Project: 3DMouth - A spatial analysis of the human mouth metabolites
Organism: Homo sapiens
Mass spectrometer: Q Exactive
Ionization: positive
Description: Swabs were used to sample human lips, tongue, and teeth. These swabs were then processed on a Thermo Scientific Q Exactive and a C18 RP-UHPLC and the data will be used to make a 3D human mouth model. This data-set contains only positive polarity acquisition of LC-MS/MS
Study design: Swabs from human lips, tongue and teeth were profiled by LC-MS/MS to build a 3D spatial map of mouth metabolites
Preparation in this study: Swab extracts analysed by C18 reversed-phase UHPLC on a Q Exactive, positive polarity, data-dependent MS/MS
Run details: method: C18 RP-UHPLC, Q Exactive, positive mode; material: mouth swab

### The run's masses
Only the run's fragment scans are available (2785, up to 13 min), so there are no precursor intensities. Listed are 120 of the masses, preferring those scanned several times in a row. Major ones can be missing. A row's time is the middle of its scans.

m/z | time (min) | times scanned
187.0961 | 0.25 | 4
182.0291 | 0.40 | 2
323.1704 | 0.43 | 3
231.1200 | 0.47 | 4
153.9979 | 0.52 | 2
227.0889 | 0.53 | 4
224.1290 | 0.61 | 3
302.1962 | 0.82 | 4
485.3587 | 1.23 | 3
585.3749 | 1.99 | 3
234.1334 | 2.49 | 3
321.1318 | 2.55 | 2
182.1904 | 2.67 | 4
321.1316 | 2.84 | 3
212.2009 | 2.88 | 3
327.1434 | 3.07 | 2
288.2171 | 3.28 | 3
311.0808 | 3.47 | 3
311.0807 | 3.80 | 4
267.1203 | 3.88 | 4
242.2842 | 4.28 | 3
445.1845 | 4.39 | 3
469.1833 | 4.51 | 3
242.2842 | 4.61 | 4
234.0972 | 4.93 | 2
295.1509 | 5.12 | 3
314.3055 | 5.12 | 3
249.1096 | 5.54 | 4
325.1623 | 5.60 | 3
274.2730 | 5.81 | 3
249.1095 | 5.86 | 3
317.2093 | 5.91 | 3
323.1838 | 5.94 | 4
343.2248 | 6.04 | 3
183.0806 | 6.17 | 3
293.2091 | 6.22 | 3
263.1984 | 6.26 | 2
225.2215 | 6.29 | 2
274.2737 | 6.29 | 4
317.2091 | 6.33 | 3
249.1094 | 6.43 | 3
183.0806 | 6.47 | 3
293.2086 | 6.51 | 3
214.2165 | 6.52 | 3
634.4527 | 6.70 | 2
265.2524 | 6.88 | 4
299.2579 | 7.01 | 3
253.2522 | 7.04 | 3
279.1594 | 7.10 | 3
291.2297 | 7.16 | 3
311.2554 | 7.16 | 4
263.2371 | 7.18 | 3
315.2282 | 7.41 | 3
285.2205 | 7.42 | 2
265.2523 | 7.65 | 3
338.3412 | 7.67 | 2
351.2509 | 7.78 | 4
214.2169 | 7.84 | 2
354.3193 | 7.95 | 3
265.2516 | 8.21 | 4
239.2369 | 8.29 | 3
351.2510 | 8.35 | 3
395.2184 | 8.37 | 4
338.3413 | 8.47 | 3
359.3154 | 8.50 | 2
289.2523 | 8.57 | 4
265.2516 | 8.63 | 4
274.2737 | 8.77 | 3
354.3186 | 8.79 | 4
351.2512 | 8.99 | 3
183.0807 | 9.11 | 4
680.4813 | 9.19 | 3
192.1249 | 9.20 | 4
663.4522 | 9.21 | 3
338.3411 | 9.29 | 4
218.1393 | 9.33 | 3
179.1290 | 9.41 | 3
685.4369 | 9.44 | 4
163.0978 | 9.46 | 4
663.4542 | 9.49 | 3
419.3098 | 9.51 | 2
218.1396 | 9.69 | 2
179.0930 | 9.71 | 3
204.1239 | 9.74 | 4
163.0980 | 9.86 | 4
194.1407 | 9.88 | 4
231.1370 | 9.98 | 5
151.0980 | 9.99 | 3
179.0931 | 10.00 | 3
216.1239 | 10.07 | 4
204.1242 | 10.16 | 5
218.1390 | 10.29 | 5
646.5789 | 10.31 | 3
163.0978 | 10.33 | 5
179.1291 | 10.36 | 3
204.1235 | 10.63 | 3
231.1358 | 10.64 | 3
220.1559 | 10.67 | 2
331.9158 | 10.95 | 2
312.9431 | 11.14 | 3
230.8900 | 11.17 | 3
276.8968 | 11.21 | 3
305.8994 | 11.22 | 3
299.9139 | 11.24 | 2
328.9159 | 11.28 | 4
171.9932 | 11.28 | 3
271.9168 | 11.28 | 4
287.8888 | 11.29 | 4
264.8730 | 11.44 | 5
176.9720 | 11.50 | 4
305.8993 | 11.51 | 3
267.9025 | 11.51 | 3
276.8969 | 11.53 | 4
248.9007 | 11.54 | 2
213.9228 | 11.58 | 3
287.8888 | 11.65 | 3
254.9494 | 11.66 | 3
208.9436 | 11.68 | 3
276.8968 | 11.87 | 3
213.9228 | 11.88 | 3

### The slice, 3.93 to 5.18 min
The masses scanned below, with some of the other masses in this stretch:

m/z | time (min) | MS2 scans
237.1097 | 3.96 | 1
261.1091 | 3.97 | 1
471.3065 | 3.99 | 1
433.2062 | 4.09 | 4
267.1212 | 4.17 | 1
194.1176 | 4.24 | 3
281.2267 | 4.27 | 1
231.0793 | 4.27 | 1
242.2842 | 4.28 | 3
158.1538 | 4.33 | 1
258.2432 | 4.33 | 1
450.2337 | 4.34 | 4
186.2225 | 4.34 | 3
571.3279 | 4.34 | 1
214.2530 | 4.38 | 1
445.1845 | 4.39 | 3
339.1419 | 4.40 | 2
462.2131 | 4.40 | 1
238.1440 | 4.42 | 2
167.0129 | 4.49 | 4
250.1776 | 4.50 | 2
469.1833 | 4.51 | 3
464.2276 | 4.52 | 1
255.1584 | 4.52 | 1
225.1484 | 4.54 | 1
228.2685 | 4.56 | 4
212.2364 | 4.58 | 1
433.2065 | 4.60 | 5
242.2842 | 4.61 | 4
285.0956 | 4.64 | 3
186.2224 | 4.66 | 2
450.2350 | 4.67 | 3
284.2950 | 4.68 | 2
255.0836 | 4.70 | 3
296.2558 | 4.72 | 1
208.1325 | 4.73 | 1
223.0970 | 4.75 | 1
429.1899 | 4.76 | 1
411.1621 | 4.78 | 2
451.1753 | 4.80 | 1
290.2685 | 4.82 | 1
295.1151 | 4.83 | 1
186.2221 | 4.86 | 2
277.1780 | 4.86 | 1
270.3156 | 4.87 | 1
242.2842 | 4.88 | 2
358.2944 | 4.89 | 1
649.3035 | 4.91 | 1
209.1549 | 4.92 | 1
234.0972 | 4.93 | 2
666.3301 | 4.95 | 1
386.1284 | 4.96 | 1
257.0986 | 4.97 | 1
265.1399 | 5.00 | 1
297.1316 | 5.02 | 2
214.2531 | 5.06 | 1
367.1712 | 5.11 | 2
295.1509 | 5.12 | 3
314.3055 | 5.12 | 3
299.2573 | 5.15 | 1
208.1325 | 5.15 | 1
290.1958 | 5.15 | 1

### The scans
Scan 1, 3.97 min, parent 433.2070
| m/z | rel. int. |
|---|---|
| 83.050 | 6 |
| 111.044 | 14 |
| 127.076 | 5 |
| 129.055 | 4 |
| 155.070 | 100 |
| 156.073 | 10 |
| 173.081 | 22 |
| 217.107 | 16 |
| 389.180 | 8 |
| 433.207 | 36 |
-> [M+H]+ of C20H32O10; best candidate, uncertain: 1,4,7,14,17,20-hexaoxacyclohexacosane-8,13,21,26-tetrone, O=C1CCCCC(=O)OCCOCCOC(=O)CCCCC(=O)OCCOCCO1.
Fragment ions:
83.050 = C5H7O+
111.044 = C6H7O2+
127.076 = C7H11O2+
129.055 = C6H9O3+
155.070 = C8H11O3+
173.081 = C8H13O4+
217.107 = C10H17O5+
389.180 = C18H29O9+ (C2H4O lost)
433.207 = C20H33O10+ (precursor)
Candidates for C20H32O10 [M+H]+, with the chance of each:
1,4,7,14,17,20-hexaoxacyclohexacosane-8,13,21,26-tetrone, O=C1CCCCC(=O)OCCOCCOC(=O)CCCCC(=O)OCCOCCO1 (67%)
none of these (33%)

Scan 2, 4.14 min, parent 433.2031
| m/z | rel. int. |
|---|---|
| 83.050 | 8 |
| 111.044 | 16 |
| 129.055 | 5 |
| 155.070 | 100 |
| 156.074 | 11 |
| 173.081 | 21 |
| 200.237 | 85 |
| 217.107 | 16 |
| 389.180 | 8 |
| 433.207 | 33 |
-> [M+H]+ of C20H32O10; a weak lead is 1,4,7,14,17,20-hexaoxacyclohexacosane-8,13,21,26-tetrone, O=C1CCCCC(=O)OCCOCCOC(=O)CCCCC(=O)OCCOCCO1 or something close to it.
Fragment ions:
83.050 = C5H7O+
111.044 = C6H7O2+
129.055 = C6H9O3+
155.070 = C8H11O3+
173.081 = C8H13O4+
217.107 = C10H17O5+
389.180 = C18H29O9+ (C2H4O lost)
433.207 = C20H33O10+ (precursor)
Candidates, with the chance of each:
1,4,7,14,17,20-hexaoxacyclohexacosane-8,13,21,26-tetrone, O=C1CCCCC(=O)OCCOCCOC(=O)CCCCC(=O)OCCOCCO1 as [M+H]+ (39%)
O=C(O)CCCCC(=O)OCCOCCOCCOCCOC(=O)CCCCC(=O)O as [M+H-H2O]+ (3%)
none of these (58%)

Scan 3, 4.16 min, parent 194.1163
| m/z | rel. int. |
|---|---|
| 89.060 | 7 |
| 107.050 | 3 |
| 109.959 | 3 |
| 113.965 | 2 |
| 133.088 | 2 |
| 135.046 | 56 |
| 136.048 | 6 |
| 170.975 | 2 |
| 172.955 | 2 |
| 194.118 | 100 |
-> The ion is C11H16NO2+.

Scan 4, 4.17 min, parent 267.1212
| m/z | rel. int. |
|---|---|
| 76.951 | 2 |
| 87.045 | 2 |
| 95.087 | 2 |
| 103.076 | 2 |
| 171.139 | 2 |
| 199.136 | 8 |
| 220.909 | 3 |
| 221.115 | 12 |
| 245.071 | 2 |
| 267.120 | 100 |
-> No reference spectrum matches. No confident formula. Low-mass fragments fit 103.076 C5H11O2+, 95.087 C7H11+, 87.045 C4H7O2+.

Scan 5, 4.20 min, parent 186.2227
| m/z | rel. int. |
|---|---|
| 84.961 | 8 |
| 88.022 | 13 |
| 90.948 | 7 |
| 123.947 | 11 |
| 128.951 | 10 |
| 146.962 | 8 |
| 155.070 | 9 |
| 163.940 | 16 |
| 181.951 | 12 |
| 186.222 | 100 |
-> Ion formula probably C12H28N+. Possibly formed in the source.

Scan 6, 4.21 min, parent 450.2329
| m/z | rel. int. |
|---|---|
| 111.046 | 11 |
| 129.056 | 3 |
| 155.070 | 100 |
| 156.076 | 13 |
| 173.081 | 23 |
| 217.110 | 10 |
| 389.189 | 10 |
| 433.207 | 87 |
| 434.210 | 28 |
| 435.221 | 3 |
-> [M+NH4]+ of C20H32O10, probably 1,4,7,14,17,20-hexaoxacyclohexacosane-8,13,21,26-tetrone, O=C1CCCCC(=O)OCCOCCOC(=O)CCCCC(=O)OCCOCCO1. Class: Carboxylic acids and derivatives.
Fragment ions:
111.046 = C6H7O2+
155.070 = C8H11O3+
173.081 = C8H13O4+
433.207 = C20H33O10+ (NH3 lost)
Candidates for C20H32O10 [M+NH4]+, with the chance of each:
1,4,7,14,17,20-hexaoxacyclohexacosane-8,13,21,26-tetrone, O=C1CCCCC(=O)OCCOCCOC(=O)CCCCC(=O)OCCOCCO1 (73%)
none of these (27%)

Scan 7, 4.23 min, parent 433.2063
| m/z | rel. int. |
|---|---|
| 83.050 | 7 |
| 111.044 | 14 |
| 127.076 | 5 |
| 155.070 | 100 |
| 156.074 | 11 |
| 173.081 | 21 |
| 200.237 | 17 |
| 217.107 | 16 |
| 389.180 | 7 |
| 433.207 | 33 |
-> [M+H]+ of C20H32O10; best candidate, uncertain: 1,4,7,14,17,20-hexaoxacyclohexacosane-8,13,21,26-tetrone, O=C1CCCCC(=O)OCCOCCOC(=O)CCCCC(=O)OCCOCCO1.
Fragment ions:
83.050 = C5H7O+
111.044 = C6H7O2+
127.076 = C7H11O2+
155.070 = C8H11O3+
173.081 = C8H13O4+
217.107 = C10H17O5+
389.180 = C18H29O9+ (C2H4O lost)
433.207 = C20H33O10+ (precursor)
Candidates for C20H32O10 [M+H]+, with the chance of each:
1,4,7,14,17,20-hexaoxacyclohexacosane-8,13,21,26-tetrone, O=C1CCCCC(=O)OCCOCCOC(=O)CCCCC(=O)OCCOCCO1 (67%)
none of these (33%)

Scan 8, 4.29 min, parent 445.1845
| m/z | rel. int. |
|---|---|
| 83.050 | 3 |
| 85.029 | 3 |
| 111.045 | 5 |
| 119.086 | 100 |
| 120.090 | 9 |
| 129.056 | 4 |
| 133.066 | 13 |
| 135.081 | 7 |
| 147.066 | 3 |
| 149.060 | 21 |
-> Likely formula C24H28O8 ([M+H]+, ion C24H29O8+).
Fragment ions:
111.045 = C6H7O2+
119.086 = C9H11+
133.066 = C9H9O+
135.081 = C9H11O+
149.060 = C9H9O2+

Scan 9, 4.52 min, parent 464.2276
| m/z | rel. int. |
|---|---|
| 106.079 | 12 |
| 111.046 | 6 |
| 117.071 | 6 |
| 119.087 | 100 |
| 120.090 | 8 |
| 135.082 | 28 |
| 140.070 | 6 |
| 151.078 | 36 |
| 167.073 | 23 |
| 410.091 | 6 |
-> Ion formula probably C24H34NO8+. This ion alone may not settle the call. Some main peaks are unassigned, so the spectrum may be mixed.

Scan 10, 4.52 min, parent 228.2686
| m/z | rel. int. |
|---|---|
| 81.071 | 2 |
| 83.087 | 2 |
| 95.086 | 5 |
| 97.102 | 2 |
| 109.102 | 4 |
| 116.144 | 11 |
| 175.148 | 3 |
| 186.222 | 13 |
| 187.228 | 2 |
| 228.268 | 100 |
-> The ion is C15H34N+.
Fragment ions:
83.087 = C6H11+
97.102 = C7H13+
116.144 = C7H18N+ (C8H16 lost)
186.222 = C12H28N+ (C3H6 lost)
228.268 = C15H34N+ (precursor)

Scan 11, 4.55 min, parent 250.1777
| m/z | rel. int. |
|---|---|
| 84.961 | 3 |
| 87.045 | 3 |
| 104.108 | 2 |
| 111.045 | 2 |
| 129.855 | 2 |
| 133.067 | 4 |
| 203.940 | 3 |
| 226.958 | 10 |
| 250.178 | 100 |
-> The ion is C13H25NNaO2+. This ion alone may not settle the call.

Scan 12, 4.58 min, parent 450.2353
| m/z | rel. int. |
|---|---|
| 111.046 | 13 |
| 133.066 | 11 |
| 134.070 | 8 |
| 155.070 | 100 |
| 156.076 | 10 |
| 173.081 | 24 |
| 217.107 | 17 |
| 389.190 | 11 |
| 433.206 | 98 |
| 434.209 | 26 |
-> [M+NH4]+ of C20H32O10, probably 1,4,7,14,17,20-hexaoxacyclohexacosane-8,13,21,26-tetrone, O=C1CCCCC(=O)OCCOCCOC(=O)CCCCC(=O)OCCOCCO1.
Fragment ions:
111.046 = C6H7O2+
133.066 = C9H9O+
155.070 = C8H11O3+
173.081 = C8H13O4+
217.107 = C10H17O5+
433.206 = C20H33O10+ (NH3 lost)
Candidates for C20H32O10 [M+NH4]+, with the chance of each:
1,4,7,14,17,20-hexaoxacyclohexacosane-8,13,21,26-tetrone, O=C1CCCCC(=O)OCCOCCOC(=O)CCCCC(=O)OCCOCCO1 (72%)
none of these (28%)

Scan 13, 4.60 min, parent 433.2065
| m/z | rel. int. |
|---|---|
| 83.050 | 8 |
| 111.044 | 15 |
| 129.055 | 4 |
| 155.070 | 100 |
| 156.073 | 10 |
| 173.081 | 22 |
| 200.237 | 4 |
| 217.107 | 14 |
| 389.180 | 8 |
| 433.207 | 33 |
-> [M+H]+ of C20H32O10; best candidate, uncertain: 1,4,7,14,17,20-hexaoxacyclohexacosane-8,13,21,26-tetrone, O=C1CCCCC(=O)OCCOCCOC(=O)CCCCC(=O)OCCOCCO1.
Fragment ions:
83.050 = C5H7O+
111.044 = C6H7O2+
129.055 = C6H9O3+
155.070 = C8H11O3+
173.081 = C8H13O4+
217.107 = C10H17O5+
389.180 = C18H29O9+ (C2H4O lost)
433.207 = C20H33O10+ (precursor)
Candidates for C20H32O10 [M+H]+, with the chance of each:
1,4,7,14,17,20-hexaoxacyclohexacosane-8,13,21,26-tetrone, O=C1CCCCC(=O)OCCOCCOC(=O)CCCCC(=O)OCCOCCO1 (67%)
none of these (33%)

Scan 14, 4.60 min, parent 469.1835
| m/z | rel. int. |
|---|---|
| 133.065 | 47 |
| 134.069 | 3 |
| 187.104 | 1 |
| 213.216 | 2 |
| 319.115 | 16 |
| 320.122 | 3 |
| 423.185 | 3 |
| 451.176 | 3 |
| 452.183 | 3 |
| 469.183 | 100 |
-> Ion formula probably C24H30NaO8+.
Fragment ions:
133.065 = C9H9O+
319.115 = C15H20NaO6+ (C9H10O2 lost)
451.176 = C24H28NaO7+ (H2O lost)
469.183 = C24H30NaO8+ (precursor)

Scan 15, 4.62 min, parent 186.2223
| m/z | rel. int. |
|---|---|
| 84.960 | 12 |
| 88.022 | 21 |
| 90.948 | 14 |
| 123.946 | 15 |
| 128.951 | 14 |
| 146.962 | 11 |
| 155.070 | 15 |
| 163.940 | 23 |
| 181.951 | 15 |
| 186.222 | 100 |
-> Ion formula probably C12H28N+. Possibly formed in the source. Some main peaks are unassigned, so the spectrum may be mixed.

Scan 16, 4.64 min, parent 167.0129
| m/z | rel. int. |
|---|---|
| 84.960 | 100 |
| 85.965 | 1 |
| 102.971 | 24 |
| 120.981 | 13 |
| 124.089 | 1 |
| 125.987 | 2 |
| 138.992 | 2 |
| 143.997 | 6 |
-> Likely inorganic or metal-containing ion.

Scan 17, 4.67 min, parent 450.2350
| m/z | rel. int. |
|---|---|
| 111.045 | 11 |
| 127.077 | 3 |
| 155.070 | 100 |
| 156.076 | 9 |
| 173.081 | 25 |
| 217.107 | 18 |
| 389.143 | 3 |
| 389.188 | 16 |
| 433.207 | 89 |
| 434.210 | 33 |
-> [M+NH4]+ of C20H32O10, probably 1,4,7,14,17,20-hexaoxacyclohexacosane-8,13,21,26-tetrone, O=C1CCCCC(=O)OCCOCCOC(=O)CCCCC(=O)OCCOCCO1.
Fragment ions:
111.045 = C6H7O2+
155.070 = C8H11O3+
173.081 = C8H13O4+
217.107 = C10H17O5+
433.207 = C20H33O10+ (NH3 lost)
Candidates for C20H32O10 [M+NH4]+, with the chance of each:
1,4,7,14,17,20-hexaoxacyclohexacosane-8,13,21,26-tetrone, O=C1CCCCC(=O)OCCOCCOC(=O)CCCCC(=O)OCCOCCO1 (74%)
none of these (26%)

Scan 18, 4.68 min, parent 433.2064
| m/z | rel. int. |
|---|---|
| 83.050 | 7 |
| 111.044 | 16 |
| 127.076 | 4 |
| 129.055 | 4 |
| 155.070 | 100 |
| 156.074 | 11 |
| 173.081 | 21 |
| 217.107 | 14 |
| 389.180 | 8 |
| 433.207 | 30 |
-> [M+H]+ of C20H32O10; best candidate, uncertain: 1,4,7,14,17,20-hexaoxacyclohexacosane-8,13,21,26-tetrone, O=C1CCCCC(=O)OCCOCCOC(=O)CCCCC(=O)OCCOCCO1.
Fragment ions:
83.050 = C5H7O+
111.044 = C6H7O2+
127.076 = C7H11O2+
129.055 = C6H9O3+
155.070 = C8H11O3+
173.081 = C8H13O4+
217.107 = C10H17O5+
389.180 = C18H29O9+ (C2H4O lost)
433.207 = C20H33O10+ (precursor)
Candidates for C20H32O10 [M+H]+, with the chance of each:
1,4,7,14,17,20-hexaoxacyclohexacosane-8,13,21,26-tetrone, O=C1CCCCC(=O)OCCOCCOC(=O)CCCCC(=O)OCCOCCO1 (67%)
none of these (33%)

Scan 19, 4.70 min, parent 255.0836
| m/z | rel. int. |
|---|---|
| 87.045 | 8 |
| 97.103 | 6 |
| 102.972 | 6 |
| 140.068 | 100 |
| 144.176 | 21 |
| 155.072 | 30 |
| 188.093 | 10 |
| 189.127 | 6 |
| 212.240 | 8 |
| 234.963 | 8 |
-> Ion formula probably C10H16NaO6+. This ion alone may not settle the call. Some main peaks are unassigned, so the spectrum may be mixed.

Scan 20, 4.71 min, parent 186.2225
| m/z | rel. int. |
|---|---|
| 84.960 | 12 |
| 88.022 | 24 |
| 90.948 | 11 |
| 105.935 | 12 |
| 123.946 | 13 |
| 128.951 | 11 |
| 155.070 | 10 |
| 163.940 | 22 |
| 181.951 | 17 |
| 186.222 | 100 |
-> Ion formula probably C12H28N+. The call may need more than this one scan. Some main peaks are unassigned, so the spectrum may be mixed.

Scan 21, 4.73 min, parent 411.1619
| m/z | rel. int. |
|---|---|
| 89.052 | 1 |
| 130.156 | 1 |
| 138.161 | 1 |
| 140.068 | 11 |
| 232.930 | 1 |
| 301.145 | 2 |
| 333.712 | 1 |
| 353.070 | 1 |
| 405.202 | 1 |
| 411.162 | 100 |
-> The ion is C18H28NaO9+. This ion alone may not settle the call.

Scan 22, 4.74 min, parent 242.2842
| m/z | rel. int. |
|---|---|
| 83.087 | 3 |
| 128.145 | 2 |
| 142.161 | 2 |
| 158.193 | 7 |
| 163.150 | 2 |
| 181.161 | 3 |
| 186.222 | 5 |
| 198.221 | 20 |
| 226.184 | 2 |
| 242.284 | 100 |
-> The ion is C16H36N+. Class: Organonitrogen compounds. A better scan would help confirm this.
Fragment ions:
83.087 = C6H11+
186.222 = C12H28N+ (C4H8 lost)
198.221 = C13H28N+ (C3H8 lost)
242.284 = C16H36N+ (precursor)

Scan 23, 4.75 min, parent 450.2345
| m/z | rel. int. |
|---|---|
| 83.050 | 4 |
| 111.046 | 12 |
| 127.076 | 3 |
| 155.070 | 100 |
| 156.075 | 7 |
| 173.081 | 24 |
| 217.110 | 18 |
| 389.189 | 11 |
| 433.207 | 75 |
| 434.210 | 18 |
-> [M+NH4]+ of C20H32O10, probably 1,4,7,14,17,20-hexaoxacyclohexacosane-8,13,21,26-tetrone, O=C1CCCCC(=O)OCCOCCOC(=O)CCCCC(=O)OCCOCCO1.
Fragment ions:
111.046 = C6H7O2+
155.070 = C8H11O3+
173.081 = C8H13O4+
217.110 = C13H15NO2+•
433.207 = C20H33O10+ (NH3 lost)
Candidates for C20H32O10 [M+NH4]+, with the chance of each:
1,4,7,14,17,20-hexaoxacyclohexacosane-8,13,21,26-tetrone, O=C1CCCCC(=O)OCCOCCOC(=O)CCCCC(=O)OCCOCCO1 (74%)
none of these (26%)

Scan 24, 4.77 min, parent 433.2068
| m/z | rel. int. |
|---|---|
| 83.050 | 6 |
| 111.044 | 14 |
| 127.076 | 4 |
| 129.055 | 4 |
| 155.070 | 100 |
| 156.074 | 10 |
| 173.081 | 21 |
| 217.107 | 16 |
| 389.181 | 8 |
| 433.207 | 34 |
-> [M+H]+ of C20H32O10; best candidate, uncertain: 1,4,7,14,17,20-hexaoxacyclohexacosane-8,13,21,26-tetrone, O=C1CCCCC(=O)OCCOCCOC(=O)CCCCC(=O)OCCOCCO1. Class: Carboxylic acids and derivatives.
Fragment ions:
83.050 = C5H7O+
111.044 = C6H7O2+
127.076 = C7H11O2+
155.070 = C8H11O3+
173.081 = C8H13O4+
217.107 = C10H17O5+
389.181 = C18H29O9+ (C2H4O lost)
433.207 = C20H33O10+ (precursor)
Candidates for C20H32O10 [M+H]+, with the chance of each:
1,4,7,14,17,20-hexaoxacyclohexacosane-8,13,21,26-tetrone, O=C1CCCCC(=O)OCCOCCOC(=O)CCCCC(=O)OCCOCCO1 (67%)
none of these (33%)

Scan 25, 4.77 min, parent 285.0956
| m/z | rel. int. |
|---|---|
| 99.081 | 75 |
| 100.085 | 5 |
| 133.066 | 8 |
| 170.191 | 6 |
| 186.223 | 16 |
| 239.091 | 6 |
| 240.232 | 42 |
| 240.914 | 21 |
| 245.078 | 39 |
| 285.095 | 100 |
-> Ion formula probably C11H18NaO7+. This ion alone may not settle the call.

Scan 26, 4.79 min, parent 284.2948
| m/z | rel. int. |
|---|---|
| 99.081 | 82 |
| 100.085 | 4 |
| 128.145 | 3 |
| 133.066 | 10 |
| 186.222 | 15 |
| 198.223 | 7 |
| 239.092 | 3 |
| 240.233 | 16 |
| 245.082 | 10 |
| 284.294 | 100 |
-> Likely formula C18H37NO ([M+H]+, ion C18H38NO+).
Fragment ions:
99.081 = C6H11O+ (C12H27N lost)
128.145 = C8H18N+ (C10H20O lost)
186.222 = C12H28N+ (C6H10O lost)
198.223 = C13H28N+ (C5H10O lost)
240.233 = C15H30NO+ (C3H8 lost)
284.294 = C18H38NO+ (precursor)

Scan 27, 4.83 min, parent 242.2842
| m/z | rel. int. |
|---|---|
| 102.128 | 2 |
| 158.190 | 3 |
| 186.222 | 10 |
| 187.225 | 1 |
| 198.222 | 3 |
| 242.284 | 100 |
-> The ion is C16H36N+. Class: Organonitrogen compounds.
Fragment ions:
102.128 = C6H16N+ (C10H20 lost)
158.190 = C10H24N+ (C6H12 lost)
186.222 = C12H28N+ (C4H8 lost)
198.222 = C13H28N+ (C3H8 lost)
242.284 = C16H36N+ (precursor)

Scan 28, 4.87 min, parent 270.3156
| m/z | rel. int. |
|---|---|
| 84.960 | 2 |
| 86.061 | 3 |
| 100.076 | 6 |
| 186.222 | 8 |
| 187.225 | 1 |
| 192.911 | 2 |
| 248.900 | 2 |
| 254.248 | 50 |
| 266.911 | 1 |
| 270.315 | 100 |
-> The ion is C18H40N+. A better scan would help confirm this.

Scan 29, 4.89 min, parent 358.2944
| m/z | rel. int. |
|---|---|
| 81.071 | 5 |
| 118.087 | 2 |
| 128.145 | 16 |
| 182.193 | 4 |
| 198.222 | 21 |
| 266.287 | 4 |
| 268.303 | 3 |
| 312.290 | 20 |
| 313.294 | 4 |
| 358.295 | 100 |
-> The ion is C20H40NO4+.
Fragment ions:
81.071 = C6H9+
118.087 = C5H12NO2+
128.145 = C8H18N+
198.222 = C13H28N+ (C7H12O4 lost)
266.287 = C18H36N+ (C2H4O4 lost)
268.303 = C18H38N+ (C2H2O4 lost)
312.290 = C19H38NO2+ (CH2O2 lost)
358.295 = C20H40NO4+ (precursor)

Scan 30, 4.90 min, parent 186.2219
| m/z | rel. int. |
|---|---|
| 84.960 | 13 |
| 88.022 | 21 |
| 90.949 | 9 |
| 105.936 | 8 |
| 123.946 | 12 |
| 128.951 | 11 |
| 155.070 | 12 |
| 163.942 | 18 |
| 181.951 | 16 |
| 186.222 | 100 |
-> Ion formula probably C12H28N+. Possibly formed in the source.

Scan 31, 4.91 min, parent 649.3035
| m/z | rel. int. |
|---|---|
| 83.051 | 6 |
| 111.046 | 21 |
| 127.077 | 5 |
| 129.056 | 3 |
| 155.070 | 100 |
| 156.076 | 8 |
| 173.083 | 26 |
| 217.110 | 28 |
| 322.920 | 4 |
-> Ion formula probably C30H49O15+.
Fragment ions:
83.051 = C5H7O+
111.046 = C6H7O2+
127.077 = C7H11O2+
155.070 = C8H11O3+
Candidates for C30H48O15 [M+H]+, with the chance of each:
O=C1CCCCC(=O)OCCOCCOC(=O)CCCCC(=O)OCCOCCOC(=O)CCCCC(=O)OCCOCCO1 (in silico) (22%)
none of these (78%)

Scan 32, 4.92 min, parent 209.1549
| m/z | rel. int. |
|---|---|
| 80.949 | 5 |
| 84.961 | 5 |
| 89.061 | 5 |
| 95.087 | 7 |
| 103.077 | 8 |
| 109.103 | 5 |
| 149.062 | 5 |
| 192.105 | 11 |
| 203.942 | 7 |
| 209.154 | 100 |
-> The ion is C13H21O2+. A better scan would help confirm this.

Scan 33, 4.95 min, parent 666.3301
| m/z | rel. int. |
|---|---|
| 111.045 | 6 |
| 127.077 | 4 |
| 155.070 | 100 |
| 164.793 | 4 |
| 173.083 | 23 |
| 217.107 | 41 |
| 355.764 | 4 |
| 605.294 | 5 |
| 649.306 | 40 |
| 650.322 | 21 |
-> Ion formula probably C30H52NO15+. A better scan would help confirm this.
Fragment ions:
111.045 = C6H7O2+
155.070 = C8H11O3+
173.083 = C11H11NO+•
217.107 = C10H17O5+
649.306 = C30H49O15+ (NH3 lost)
650.322 = C30H50O15+•

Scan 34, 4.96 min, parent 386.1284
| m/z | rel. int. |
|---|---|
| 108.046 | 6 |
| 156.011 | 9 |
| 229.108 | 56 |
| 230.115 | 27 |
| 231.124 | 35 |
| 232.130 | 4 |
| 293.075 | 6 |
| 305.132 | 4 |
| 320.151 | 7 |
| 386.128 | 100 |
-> Likely formula C18H19N5O3S ([M+H]+, ion C18H20N5O3S+).
Fragment ions:
108.046 = C6H6NO+
156.011 = C6H6NO2S+
229.108 = C12H13N4O+ (C6H7NO2S lost)
231.124 = C12H15N4O+ (C6H5NO2S lost)
293.075 = C17H13N2OS+ (CH7N3O2 lost)
320.151 = C18H18N5O+ (H2O2S lost)
386.128 = C18H20N5O3S+ (precursor)
Candidates for C18H19N5O3S [M+H]+, with the chance of each:
Nc1ccc(S(=O)(=O)Nc2nc3ccccc3nc2N2CCOCC2)cc1 (11%)
none of these (89%)

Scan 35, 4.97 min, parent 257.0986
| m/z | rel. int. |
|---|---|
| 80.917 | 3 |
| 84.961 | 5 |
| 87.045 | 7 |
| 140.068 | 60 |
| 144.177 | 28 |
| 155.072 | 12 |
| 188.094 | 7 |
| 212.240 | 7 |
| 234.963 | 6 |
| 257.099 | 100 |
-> The ion is C10H18NaO6+. This ion alone may not settle the call.

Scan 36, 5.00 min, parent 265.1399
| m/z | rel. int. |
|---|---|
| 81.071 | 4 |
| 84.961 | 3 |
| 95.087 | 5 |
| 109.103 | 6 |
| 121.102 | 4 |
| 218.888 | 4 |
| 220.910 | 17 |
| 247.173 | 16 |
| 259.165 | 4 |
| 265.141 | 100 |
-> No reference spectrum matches. No confident formula. Low-mass fragments fit 121.102 C9H13+, 109.103 C8H13+, 95.087 C7H11+, 81.071 C6H9+.

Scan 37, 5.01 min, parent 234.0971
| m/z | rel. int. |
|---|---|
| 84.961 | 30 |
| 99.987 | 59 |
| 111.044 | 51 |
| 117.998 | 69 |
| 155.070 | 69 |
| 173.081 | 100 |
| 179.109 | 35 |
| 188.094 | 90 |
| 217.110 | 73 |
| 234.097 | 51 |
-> Ion formula probably C9H16NO6+. The call may need more than this one scan.

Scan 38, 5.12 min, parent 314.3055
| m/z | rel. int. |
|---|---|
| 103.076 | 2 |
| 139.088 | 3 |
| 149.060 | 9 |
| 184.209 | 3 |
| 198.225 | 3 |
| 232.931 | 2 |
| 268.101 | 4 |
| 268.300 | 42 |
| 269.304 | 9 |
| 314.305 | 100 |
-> Likely formula C19H39NO2 ([M+H]+, ion C19H40NO2+).
Fragment ions:
103.076 = C5H11O2+
268.300 = C18H38N+ (CH2O2 lost)
314.305 = C19H40NO2+ (precursor)

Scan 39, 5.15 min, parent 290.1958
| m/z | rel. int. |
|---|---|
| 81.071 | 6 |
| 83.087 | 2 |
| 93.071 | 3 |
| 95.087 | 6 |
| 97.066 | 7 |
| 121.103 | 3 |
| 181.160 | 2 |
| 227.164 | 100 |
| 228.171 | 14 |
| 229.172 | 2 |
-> Ion formula probably C14H28NO5+.
Fragment ions:
81.071 = C6H9+
95.087 = C7H11+ (C7H17NO5 lost)
97.066 = C6H9O+ (C8H19NO4 lost)
227.164 = C13H23O3+ (CH5NO2 lost)

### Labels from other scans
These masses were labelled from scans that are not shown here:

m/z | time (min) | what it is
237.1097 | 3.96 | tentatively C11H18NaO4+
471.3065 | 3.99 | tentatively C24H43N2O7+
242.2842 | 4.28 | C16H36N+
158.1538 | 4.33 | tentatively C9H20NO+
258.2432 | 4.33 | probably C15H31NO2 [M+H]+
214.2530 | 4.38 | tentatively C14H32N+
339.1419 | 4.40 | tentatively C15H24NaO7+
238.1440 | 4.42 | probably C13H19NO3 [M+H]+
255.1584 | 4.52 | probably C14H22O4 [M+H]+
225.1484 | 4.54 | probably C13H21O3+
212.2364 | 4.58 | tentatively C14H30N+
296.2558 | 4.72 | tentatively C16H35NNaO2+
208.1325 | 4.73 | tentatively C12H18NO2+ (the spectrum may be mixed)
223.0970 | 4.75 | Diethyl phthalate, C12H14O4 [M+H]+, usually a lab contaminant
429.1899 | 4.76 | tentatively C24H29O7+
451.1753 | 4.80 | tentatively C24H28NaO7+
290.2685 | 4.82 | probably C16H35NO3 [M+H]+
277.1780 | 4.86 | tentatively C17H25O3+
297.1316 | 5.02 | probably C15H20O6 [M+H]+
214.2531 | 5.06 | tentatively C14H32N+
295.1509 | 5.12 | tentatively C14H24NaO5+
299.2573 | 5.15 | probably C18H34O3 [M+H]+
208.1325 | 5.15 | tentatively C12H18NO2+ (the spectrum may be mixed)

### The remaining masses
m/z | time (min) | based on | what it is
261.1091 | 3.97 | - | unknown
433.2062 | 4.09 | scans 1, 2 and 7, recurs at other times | tentatively 1,4,7,14,17,20-hexaoxacyclohexacosane-8,13,21,26-tetrone, C20H32O10 [M+H]+, usually a lab contaminant (perhaps background, or a peak's tail)
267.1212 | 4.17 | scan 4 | unknown
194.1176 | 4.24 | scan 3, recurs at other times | probably C11H16NO2+ (perhaps background, or a peak's tail)
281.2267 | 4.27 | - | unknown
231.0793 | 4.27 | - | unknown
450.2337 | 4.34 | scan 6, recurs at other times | likely 1,4,7,14,17,20-hexaoxacyclohexacosane-8,13,21,26-tetrone, C20H32O10 [M+NH4]+, usually a lab contaminant (perhaps background, or a peak's tail)
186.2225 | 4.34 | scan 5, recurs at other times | tentatively C12H28N+ (perhaps background, or a peak's tail)
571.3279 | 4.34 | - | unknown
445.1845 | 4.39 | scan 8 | probably C24H28O8 [M+H]+
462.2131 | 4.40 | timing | probably [M+NH4]+ of the molecule that gives 445.1845 (C24H28O8)
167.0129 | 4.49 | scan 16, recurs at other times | probably an inorganic or metal-containing ion (perhaps background, or a peak's tail)
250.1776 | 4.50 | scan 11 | probably C13H25NNaO2+
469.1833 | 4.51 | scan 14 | tentatively C24H30NaO8+
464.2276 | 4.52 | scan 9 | tentatively C24H34NO8+ (the spectrum may be mixed)
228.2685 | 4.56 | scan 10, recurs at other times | C15H34N+ (perhaps background, or a peak's tail)
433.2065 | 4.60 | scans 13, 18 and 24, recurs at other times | tentatively 1,4,7,14,17,20-hexaoxacyclohexacosane-8,13,21,26-tetrone, C20H32O10 [M+H]+, usually a lab contaminant (perhaps background, or a peak's tail)
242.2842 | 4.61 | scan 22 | probably C16H36N+
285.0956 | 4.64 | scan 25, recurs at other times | tentatively C11H18NaO7+ (perhaps background, or a peak's tail)
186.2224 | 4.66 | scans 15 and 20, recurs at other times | tentatively C12H28N+ (the spectrum may be mixed) (perhaps background, or a peak's tail)
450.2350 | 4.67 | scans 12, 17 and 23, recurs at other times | likely 1,4,7,14,17,20-hexaoxacyclohexacosane-8,13,21,26-tetrone, C20H32O10 [M+NH4]+, usually a lab contaminant (perhaps background, or a peak's tail)
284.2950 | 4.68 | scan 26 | probably C18H37NO [M+H]+
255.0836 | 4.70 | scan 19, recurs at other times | tentatively C10H16NaO6+ (the spectrum may be mixed) (perhaps background, or a peak's tail)
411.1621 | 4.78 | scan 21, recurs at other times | probably C18H28NaO9+ (perhaps background, or a peak's tail)
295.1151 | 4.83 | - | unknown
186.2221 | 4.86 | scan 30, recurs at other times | tentatively C12H28N+ (perhaps background, or a peak's tail)
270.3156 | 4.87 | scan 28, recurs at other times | probably C18H40N+ (perhaps background, or a peak's tail)
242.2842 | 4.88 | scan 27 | C16H36N+
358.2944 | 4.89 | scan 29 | C20H40NO4+
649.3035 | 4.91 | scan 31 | tentatively C30H49O15+
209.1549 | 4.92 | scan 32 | probably C13H21O2+
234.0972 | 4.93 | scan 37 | tentatively C9H16NO6+
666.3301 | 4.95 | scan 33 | tentatively C30H52NO15+
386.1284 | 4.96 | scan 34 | probably C18H19N5O3S [M+H]+
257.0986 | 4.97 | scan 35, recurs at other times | probably C10H18NaO6+ (perhaps background, or a peak's tail)
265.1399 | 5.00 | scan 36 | unknown
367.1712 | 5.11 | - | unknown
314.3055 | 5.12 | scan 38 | probably C19H39NO2 [M+H]+
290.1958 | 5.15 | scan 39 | tentatively C14H28NO5+

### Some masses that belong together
- At 4.39 min, 2 masses probably come from one molecule, C24H28O8: 445.1845 [M+H]+ and 462.2131 [M+NH4]+.